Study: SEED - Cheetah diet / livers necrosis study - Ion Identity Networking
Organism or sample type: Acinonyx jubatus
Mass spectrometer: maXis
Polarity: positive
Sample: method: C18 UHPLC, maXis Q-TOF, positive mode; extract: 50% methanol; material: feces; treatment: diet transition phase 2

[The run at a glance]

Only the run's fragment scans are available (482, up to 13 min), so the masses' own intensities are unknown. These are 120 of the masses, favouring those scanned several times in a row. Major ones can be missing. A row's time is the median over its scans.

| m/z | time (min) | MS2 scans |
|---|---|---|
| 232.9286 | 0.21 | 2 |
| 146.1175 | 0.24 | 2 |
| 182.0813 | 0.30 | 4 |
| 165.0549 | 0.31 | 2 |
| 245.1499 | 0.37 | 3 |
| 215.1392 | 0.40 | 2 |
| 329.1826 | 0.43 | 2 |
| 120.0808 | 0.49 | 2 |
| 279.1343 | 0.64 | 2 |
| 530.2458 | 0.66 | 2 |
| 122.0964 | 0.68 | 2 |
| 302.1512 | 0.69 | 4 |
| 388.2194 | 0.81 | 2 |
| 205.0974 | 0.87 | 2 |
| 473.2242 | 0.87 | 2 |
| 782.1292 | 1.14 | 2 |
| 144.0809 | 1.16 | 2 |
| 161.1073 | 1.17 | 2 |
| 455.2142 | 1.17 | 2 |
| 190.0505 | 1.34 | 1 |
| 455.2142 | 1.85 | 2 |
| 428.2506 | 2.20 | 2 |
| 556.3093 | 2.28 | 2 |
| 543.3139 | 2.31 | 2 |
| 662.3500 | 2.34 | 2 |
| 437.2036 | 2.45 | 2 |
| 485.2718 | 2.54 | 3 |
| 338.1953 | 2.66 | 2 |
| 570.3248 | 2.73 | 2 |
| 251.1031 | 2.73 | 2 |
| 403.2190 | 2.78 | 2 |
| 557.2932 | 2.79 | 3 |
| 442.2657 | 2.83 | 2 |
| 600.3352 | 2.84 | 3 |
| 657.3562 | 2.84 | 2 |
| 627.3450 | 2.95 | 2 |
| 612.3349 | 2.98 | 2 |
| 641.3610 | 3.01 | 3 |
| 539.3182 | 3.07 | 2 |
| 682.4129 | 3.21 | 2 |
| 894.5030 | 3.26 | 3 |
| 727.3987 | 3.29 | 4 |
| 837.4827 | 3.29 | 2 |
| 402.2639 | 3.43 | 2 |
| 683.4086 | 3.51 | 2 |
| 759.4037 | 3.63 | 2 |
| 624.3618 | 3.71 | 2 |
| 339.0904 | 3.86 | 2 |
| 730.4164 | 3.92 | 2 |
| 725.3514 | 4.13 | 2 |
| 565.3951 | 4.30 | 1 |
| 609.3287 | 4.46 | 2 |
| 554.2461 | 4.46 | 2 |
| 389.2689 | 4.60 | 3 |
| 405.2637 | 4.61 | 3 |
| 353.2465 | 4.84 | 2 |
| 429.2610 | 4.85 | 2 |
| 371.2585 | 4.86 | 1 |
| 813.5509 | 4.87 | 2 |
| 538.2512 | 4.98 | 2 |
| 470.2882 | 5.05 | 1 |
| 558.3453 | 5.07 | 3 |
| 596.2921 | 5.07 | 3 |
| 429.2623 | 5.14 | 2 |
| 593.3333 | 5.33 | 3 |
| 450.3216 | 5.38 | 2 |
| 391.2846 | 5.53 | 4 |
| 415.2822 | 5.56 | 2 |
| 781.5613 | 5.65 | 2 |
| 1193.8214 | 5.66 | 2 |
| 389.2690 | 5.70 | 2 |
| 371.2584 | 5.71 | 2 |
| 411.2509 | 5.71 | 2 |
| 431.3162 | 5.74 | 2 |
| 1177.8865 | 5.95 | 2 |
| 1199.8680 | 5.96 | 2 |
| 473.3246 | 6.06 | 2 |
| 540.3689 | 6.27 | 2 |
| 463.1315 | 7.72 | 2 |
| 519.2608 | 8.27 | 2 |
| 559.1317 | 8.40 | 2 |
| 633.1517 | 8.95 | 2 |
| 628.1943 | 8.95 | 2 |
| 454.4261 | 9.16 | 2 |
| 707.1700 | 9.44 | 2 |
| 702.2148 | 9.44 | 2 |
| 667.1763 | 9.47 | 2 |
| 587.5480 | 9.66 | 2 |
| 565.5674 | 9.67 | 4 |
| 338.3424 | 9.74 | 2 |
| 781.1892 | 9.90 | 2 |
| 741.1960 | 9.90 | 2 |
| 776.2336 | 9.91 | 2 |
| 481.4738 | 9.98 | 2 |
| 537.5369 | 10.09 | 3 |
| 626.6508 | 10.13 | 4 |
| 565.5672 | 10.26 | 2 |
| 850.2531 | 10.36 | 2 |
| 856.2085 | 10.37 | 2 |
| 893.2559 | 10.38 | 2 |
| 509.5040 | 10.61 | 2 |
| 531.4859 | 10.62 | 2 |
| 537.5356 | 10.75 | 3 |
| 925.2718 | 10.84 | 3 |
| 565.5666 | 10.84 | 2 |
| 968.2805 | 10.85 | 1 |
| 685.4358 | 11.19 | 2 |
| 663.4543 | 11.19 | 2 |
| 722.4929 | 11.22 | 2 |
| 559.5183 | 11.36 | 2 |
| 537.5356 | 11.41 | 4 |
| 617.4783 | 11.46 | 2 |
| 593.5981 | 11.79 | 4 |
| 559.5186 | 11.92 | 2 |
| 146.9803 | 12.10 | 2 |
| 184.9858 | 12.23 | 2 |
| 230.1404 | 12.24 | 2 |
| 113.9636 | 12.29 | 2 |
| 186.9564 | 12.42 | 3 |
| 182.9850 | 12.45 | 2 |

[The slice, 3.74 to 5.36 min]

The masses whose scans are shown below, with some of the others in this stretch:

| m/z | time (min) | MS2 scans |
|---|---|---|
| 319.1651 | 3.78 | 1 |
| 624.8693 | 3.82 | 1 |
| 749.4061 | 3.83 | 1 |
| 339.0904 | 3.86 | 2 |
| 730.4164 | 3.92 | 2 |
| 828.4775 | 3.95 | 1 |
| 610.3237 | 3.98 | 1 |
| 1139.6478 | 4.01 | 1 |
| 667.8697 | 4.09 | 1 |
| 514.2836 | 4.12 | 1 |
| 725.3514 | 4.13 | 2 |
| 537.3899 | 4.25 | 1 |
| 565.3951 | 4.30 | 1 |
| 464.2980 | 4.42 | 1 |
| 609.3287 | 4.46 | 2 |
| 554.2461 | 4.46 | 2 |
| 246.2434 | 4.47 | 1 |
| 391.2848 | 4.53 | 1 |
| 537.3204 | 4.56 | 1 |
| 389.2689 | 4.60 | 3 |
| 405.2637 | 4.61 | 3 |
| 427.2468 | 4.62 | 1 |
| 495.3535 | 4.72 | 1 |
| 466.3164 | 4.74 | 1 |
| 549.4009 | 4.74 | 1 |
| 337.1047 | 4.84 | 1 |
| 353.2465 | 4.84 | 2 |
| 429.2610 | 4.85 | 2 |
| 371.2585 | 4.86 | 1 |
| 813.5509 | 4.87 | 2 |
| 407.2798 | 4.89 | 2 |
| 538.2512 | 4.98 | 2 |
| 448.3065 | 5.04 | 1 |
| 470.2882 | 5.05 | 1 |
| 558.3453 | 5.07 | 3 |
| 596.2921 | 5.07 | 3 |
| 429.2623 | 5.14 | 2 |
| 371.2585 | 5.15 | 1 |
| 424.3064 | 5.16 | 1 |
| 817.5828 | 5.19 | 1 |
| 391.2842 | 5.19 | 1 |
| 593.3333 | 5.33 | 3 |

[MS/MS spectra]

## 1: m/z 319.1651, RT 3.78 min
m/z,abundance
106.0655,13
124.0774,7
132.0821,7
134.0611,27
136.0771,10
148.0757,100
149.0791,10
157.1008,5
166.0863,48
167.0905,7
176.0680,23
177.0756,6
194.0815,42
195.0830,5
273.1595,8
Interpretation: Likely formula C17H22N2O4 ([M+H]+, ion C17H23N2O4+).
Peaks:
  106.0655 = C7H8N+
  134.0611 = C8H8NO+
  148.0757 = C9H10NO+
  157.1008 = C12H13+
  166.0863 = C9H12NO2+
  194.0815 = C10H12NO3+
  273.1595 = C16H21N2O2+

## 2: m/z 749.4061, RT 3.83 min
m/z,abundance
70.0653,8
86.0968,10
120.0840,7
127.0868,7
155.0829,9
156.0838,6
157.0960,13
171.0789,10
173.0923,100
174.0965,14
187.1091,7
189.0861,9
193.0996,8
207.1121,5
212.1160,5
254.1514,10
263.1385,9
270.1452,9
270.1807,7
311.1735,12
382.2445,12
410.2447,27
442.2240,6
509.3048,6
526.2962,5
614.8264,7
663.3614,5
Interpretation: By mass alone: 173.0923 C7H13N2O3+, 127.0868 C6H11N2O+, 86.0968 C5H12N+, 70.0653 C4H8N+.

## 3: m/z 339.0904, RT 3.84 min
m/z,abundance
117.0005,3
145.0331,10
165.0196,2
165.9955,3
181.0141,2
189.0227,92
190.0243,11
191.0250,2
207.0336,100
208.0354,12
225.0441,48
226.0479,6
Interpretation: Reads as siloxane background ion.

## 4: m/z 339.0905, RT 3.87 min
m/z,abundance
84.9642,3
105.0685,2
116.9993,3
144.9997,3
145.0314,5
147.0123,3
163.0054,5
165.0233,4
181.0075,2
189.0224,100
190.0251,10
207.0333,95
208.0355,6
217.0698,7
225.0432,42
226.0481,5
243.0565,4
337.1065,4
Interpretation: Reads as siloxane background ion.

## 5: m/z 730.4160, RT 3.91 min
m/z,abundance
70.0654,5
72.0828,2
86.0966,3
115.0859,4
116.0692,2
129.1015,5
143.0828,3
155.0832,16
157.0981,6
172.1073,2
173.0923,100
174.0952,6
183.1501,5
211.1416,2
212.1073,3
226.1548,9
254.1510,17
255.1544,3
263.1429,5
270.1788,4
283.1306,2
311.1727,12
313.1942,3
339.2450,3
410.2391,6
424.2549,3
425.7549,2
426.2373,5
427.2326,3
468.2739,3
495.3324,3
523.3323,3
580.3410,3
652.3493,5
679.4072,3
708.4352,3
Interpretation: By mass alone: 173.0923 C7H13N2O3+, 70.0654 C4H8N+.

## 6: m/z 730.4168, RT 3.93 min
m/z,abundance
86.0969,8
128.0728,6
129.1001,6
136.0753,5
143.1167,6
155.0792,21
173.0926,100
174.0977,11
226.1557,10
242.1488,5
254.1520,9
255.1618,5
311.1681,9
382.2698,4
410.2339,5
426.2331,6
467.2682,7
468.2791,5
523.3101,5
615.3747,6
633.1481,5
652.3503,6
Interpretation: By mass alone: 173.0926 C7H13N2O3+, 86.0969 C5H12N+.

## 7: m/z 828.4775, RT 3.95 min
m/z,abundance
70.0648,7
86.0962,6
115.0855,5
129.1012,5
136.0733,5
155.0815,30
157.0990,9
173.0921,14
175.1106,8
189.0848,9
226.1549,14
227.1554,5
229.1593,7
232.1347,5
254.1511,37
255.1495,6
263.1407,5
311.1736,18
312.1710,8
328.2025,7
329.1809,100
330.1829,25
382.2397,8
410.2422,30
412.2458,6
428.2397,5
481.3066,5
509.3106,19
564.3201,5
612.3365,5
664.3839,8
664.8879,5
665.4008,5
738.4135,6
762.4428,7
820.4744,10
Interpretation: By mass alone: 173.0921 C7H13N2O3+, 155.0815 C7H11N2O2+, 86.0962 C5H12N+, 70.0648 C4H8N+.

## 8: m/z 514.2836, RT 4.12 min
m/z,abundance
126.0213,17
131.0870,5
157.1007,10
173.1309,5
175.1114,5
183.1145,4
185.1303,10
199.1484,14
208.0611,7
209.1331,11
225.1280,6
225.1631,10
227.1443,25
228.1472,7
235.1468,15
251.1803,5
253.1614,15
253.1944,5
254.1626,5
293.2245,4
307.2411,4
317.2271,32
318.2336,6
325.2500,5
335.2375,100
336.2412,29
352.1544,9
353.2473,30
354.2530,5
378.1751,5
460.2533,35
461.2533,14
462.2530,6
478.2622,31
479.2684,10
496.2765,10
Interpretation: Tentatively 7-oxo-taurodeoxycholate, CC(CCC(=O)NCCS(=O)(=O)O)C1CCC2C3C(=O)CC4CC(O)CCC4(C)C3CC(O)C12C (C26H43NO7S, [M+H]+). Likely class: Steroids and steroid derivatives.
Chance of each structure for C26H43NO7S [M+H]+:
  7-oxo-taurodeoxycholate, CC(CCC(=O)NCCS(=O)(=O)O)C1CCC2C3C(=O)CC4CC(O)CCC4(C)C3CC(O)C12C: 69%
  not listed: 31%
Peaks:
  126.0213 = C2H8NO3S+
  157.1007 = C12H13+
  175.1114 = C12H15O+
  199.1484 = C15H19+
  208.0611 = C10H10NO4+
  209.1331 = C16H17+
  225.1280 = C16H17O+
  225.1631 = C17H21+
  251.1803 = C19H23+
  253.1614 = C15H25OS+
  253.1944 = C19H25+
  317.2271 = C24H29+
  335.2375 = C24H31O+
  353.2473 = C24H33O2+
  460.2533 = C26H38NO4S+
  462.2530 = C22H40NO7S+
  478.2622 = C26H40NO5S+

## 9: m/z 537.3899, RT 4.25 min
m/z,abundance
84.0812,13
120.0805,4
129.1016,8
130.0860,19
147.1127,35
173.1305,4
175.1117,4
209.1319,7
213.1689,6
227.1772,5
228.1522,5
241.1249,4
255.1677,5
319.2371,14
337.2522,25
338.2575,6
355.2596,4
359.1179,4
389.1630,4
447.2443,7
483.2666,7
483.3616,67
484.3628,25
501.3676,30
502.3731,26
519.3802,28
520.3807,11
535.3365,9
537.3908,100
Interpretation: Tentatively Lys-CA, CC(CCC(=O)NC(CCCCN)C(=O)O)C1CCC2C3C(O)CC4CC(O)CCC4(C)C3CC(O)C12C (C30H52N2O6, [M+H]+). Likely class: Steroids and steroid derivatives.
Chance of each structure for C30H52N2O6 [M+H]+:
  Lys-CA, CC(CCC(=O)NC(CCCCN)C(=O)O)C1CCC2C3C(O)CC4CC(O)CCC4(C)C3CC(O)C12C: 54%
  not listed: 46%
Peaks:
  84.0812 = C5H10N+
  120.0805 = C8H10N+
  129.1016 = C6H13N2O+
  130.0860 = C6H12NO2+
  147.1127 = C6H15N2O2+
  175.1117 = C12H15O+
  209.1319 = C16H17+
  319.2371 = C19H31N2O2+
  355.2596 = C19H35N2O4+
  501.3676 = C30H49N2O4+
  519.3802 = C30H51N2O5+
  537.3908 = C30H53N2O6+ (precursor)

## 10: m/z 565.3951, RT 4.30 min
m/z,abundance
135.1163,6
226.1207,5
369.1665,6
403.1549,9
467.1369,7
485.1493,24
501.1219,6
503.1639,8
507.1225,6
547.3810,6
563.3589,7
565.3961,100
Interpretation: Ion formula probably C30H53N4O6+. This scan alone may not settle the call.

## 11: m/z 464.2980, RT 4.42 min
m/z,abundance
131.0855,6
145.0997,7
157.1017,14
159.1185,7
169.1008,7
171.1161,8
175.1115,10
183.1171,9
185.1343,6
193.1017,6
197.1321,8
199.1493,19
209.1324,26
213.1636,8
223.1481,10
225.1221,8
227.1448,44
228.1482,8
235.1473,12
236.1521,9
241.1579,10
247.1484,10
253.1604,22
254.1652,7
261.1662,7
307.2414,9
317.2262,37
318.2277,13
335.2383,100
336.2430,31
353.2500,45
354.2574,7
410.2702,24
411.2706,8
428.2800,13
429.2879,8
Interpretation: By mass alone: 169.1008 C13H13+, 157.1017 C12H13+, 131.0855 C10H11+.

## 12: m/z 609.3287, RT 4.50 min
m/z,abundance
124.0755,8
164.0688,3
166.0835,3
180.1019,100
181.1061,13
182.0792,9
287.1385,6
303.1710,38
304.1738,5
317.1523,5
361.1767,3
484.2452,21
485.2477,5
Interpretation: Likely formula C33H44N4O7 ([M+H]+, ion C33H45N4O7+). Likely class: Tetrapyrroles and derivatives.
Peaks:
  124.0755 = C7H10NO+
  180.1019 = C10H14NO2+
  287.1385 = C16H19N2O3+
  303.1710 = C17H23N2O3+
  484.2452 = C26H34N3O6+

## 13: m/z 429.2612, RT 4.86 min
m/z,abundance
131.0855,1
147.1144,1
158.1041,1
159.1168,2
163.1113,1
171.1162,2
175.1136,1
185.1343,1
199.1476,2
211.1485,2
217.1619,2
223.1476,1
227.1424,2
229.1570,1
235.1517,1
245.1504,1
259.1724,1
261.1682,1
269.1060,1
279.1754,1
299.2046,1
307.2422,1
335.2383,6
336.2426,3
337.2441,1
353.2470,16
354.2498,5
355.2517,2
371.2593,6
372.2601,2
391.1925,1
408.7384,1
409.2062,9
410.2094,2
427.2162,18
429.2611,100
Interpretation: Ion formula C24H38NaO5+; adduct and structure open. Likely class: Steroids and steroid derivatives.
Peaks:
  131.0855 = C10H11+
  159.1168 = C12H15+
  163.1113 = C11H15O+
  171.1162 = C13H15+
  199.1476 = C15H19+
  211.1485 = C16H19+
  223.1476 = C17H19+
  227.1424 = C16H19O+
  229.1570 = C14H22NaO+
  245.1504 = C14H22NaO2+
  307.2422 = C23H31+
  335.2383 = C24H31O+
  336.2426 = C22H33NaO+•
  353.2470 = C24H33O2+
  371.2593 = C24H35O3+
  429.2611 = C24H38NaO5+ (precursor)

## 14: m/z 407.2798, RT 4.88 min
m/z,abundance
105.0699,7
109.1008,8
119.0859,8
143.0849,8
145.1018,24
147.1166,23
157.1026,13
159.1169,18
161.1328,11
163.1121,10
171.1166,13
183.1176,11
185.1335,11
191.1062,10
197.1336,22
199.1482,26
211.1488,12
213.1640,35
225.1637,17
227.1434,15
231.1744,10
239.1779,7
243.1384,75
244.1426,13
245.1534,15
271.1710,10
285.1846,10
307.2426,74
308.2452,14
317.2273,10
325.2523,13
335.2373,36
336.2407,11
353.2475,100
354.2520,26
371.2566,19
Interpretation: Putatively 3-alpha-7-beta-12-keto (C24H38O5, [M+H]+): CC(CCC(=O)O)C1CCC2C3C(O)CC4CC(O)CCC4(C)C3CC(=O)C12C. Belongs to Lipids and lipid-like molecules > Steroids and steroid derivatives.
Peaks:
  105.0699 = C8H9+
  119.0859 = C9H11+
  143.0849 = C11H11+
  145.1018 = C11H13+
  147.1166 = C11H15+
  159.1169 = C12H15+
  161.1328 = C12H17+
  163.1121 = C11H15O+
  171.1166 = C13H15+
  183.1176 = C14H15+
  185.1335 = C14H17+
  191.1062 = C12H15O2+
  197.1336 = C15H17+
  199.1482 = C15H19+
  211.1488 = C16H19+
  213.1640 = C16H21+
  231.1744 = C16H23O+
  245.1534 = C16H21O2+
  307.2426 = C23H31+
  317.2273 = C24H29+
  325.2523 = C23H33O+
  335.2373 = C24H31O+
  353.2475 = C24H33O2+

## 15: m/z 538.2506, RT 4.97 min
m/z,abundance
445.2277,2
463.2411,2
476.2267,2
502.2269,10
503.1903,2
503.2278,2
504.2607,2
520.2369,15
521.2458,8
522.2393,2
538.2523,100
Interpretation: Level 4: C27H33FN7O2P | [M+H]+.

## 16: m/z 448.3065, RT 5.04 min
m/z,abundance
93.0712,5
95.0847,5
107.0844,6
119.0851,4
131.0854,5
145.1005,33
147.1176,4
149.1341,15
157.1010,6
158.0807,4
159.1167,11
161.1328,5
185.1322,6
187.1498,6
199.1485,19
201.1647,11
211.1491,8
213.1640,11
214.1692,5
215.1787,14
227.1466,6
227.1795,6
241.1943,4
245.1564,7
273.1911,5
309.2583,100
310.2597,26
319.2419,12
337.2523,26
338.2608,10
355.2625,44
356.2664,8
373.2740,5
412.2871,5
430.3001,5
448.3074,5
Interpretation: Ion formula C26H42NO5+; adduct and structure open. Likely class: Steroids and steroid derivatives.
Peaks:
  95.0847 = C7H11+
  119.0851 = C9H11+
  131.0854 = C10H11+
  145.1005 = C11H13+
  147.1176 = C11H15+
  157.1010 = C12H13+
  158.0807 = C7H12NO3+
  159.1167 = C12H15+
  161.1328 = C12H17+
  185.1322 = C14H17+
  199.1485 = C15H19+
  201.1647 = C15H21+
  211.1491 = C16H19+
  213.1640 = C16H21+
  215.1787 = C16H23+
  227.1795 = C17H23+
  309.2583 = C23H33+
  319.2419 = C24H31+
  337.2523 = C24H33O+
  355.2625 = C24H35O2+
  373.2740 = C24H37O3+
  448.3074 = C26H42NO5+ (precursor)

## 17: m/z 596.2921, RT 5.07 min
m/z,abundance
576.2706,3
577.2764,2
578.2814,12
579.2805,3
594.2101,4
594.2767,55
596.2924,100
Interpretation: Mass differences fit H2O to 578.2814. Tentative formulas, best first: C26H46NO14+, score 0.83; C37H43NO4P+, score 0.09. Top candidate: [M+H]+ of C26H45NO14.

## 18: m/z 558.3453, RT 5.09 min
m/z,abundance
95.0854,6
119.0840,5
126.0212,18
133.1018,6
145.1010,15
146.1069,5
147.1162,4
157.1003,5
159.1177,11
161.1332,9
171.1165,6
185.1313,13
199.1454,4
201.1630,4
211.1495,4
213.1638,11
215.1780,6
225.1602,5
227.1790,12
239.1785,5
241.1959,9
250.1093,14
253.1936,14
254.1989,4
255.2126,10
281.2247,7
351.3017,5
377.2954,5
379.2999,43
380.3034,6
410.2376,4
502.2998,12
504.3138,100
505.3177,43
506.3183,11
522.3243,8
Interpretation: Likely formula C29H51NO7S ([M+H]+, ion C29H52NO7S+). Likely class: Steroids and steroid derivatives.
Chance of each structure for C29H51NO7S [M+H]+:
  CC(CCCC(C)C1CCC2C3C(O)CC4CC(O)CCC4(C)C3CC(O)C12C)C(=O)NCCS(=O)(=O)O: 44%
  not listed: 56%
Peaks:
  95.0854 = C7H11+
  126.0212 = C2H8NO3S+
  133.1018 = C10H13+
  145.1010 = C11H13+
  157.1003 = C12H13+
  159.1177 = C12H15+
  161.1332 = C12H17+
  171.1165 = C13H15+
  213.1638 = C16H21+
  227.1790 = C17H23+
  241.1959 = C18H25+
  379.2999 = C27H39O+
  410.2376 = C22H36NO4S+
  504.3138 = C29H46NO4S+
  522.3243 = C29H48NO5S+

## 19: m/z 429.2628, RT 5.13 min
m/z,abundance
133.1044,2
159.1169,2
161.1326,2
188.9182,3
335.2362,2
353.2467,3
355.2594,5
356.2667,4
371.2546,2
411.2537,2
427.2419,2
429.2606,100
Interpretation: Ion formula probably C24H38NaO5+. This scan alone may not settle the call.

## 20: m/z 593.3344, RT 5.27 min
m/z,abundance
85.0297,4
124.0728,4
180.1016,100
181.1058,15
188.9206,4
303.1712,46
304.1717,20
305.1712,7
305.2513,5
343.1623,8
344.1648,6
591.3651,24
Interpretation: Tentatively Urobilinogen, CCC1=C(C)C(Cc2[nH]c(Cc3[nH]c(CC4NC(=O)C(C)=C4CC)c(C)c3CCC(=O)O)c(CCC(=O)O)c2C)NC1=O (C33H44N4O6, [M+H]+). Likely class: Tetrapyrroles and derivatives.
Chance of each structure for C33H44N4O6 [M+H]+:
  Urobilinogen, CCC1=C(C)C(Cc2[nH]c(Cc3[nH]c(CC4NC(=O)C(C)=C4CC)c(C)c3CCC(=O)O)c(CCC(=O)O)c2C)NC1=O: 62%
  CCC1=C(C)C(Cc2[nH]c(Cc3[nH]c(CC4NC(=O)C(CC)=C4C)c(C)c3CCC(=O)O)c(CCC(=O)O)c2C)NC1=O: 6%
  not listed: 32%
Peaks:
  180.1016 = C10H14NO2+
  303.1712 = C17H23N2O3+
  305.1712 = C13H25N2O6+
  343.1623 = C14H23N4O6+
  344.1648 = C23H22NO2+

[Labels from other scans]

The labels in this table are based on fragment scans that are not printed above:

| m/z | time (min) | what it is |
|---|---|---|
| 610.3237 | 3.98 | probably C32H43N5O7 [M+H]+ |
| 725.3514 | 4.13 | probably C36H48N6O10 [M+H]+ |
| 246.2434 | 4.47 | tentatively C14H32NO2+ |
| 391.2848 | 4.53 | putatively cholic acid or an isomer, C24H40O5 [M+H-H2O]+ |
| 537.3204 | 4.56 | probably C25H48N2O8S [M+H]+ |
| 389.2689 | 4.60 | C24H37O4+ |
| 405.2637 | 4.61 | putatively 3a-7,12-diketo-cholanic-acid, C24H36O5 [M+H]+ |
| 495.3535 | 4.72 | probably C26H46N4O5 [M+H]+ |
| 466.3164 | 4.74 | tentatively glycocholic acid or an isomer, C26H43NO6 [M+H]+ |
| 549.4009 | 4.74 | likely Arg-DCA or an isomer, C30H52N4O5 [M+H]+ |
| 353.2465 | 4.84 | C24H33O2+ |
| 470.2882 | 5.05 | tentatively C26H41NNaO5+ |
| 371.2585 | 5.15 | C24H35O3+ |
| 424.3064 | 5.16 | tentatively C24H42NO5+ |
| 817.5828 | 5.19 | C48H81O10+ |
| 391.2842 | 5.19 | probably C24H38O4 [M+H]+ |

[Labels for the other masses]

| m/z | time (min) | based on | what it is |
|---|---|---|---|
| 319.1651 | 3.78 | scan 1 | probably C17H22N2O4 [M+H]+ |
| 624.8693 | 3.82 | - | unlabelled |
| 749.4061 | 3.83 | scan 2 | unlabelled |
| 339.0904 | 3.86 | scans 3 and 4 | probably a siloxane background ion |
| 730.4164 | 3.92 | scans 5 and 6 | unlabelled |
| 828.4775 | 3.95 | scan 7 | unlabelled |
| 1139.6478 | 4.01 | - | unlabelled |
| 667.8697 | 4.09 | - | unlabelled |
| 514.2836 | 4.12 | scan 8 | tentatively 7-oxo-taurodeoxycholate, C26H43NO7S [M+H]+ |
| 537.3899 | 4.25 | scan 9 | tentatively Lys-CA, C30H52N2O6 [M+H]+ |
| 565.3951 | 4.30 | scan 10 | tentatively C30H53N4O6+ |
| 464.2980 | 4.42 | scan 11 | unlabelled |
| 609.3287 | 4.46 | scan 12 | probably C33H44N4O7 [M+H]+ |
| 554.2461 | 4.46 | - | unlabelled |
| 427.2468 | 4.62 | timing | probably [M+Na]+ of the molecule that gives 405.2637 (putatively 3a-7,12-diketo-cholanic-acid) |
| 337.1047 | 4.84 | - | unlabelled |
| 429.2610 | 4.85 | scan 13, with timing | probably [M+Na]+ of the molecule that gives 407.2798 (putatively 3-alpha-7-beta-12-keto) |
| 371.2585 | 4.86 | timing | probably [M+H-2H2O]+ of the molecule that gives 407.2798 (putatively 3-alpha-7-beta-12-keto) |
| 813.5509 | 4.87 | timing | probably [2M+H]+ of the molecule that gives 407.2798 (putatively 3-alpha-7-beta-12-keto) |
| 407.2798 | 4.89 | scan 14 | putatively 3-alpha-7-beta-12-keto, C24H38O5 [M+H]+ |
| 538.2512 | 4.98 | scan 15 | probably C27H33FN7O2P [M+H]+ |
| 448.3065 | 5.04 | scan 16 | C26H42NO5+ |
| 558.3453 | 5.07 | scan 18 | probably C29H51NO7S [M+H]+ |
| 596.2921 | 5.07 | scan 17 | unlabelled |
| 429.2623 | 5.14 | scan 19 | tentatively C24H38NaO5+ |
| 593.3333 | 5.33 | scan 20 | tentatively Urobilinogen, C33H44N4O6 [M+H]+ |

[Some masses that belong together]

- At 4.61 min, 2 masses probably come from one molecule, putatively 3a-7,12-diketo-cholanic-acid (C24H36O5): 405.2637 [M+H]+ and 427.2468 [M+Na]+.
- At 4.89 min, 4 masses probably come from one molecule, putatively 3-alpha-7-beta-12-keto (C24H38O5): 407.2798 [M+H]+, 429.2610 [M+Na]+, 371.2585 [M+H-2H2O]+ and 813.5509 [2M+H]+.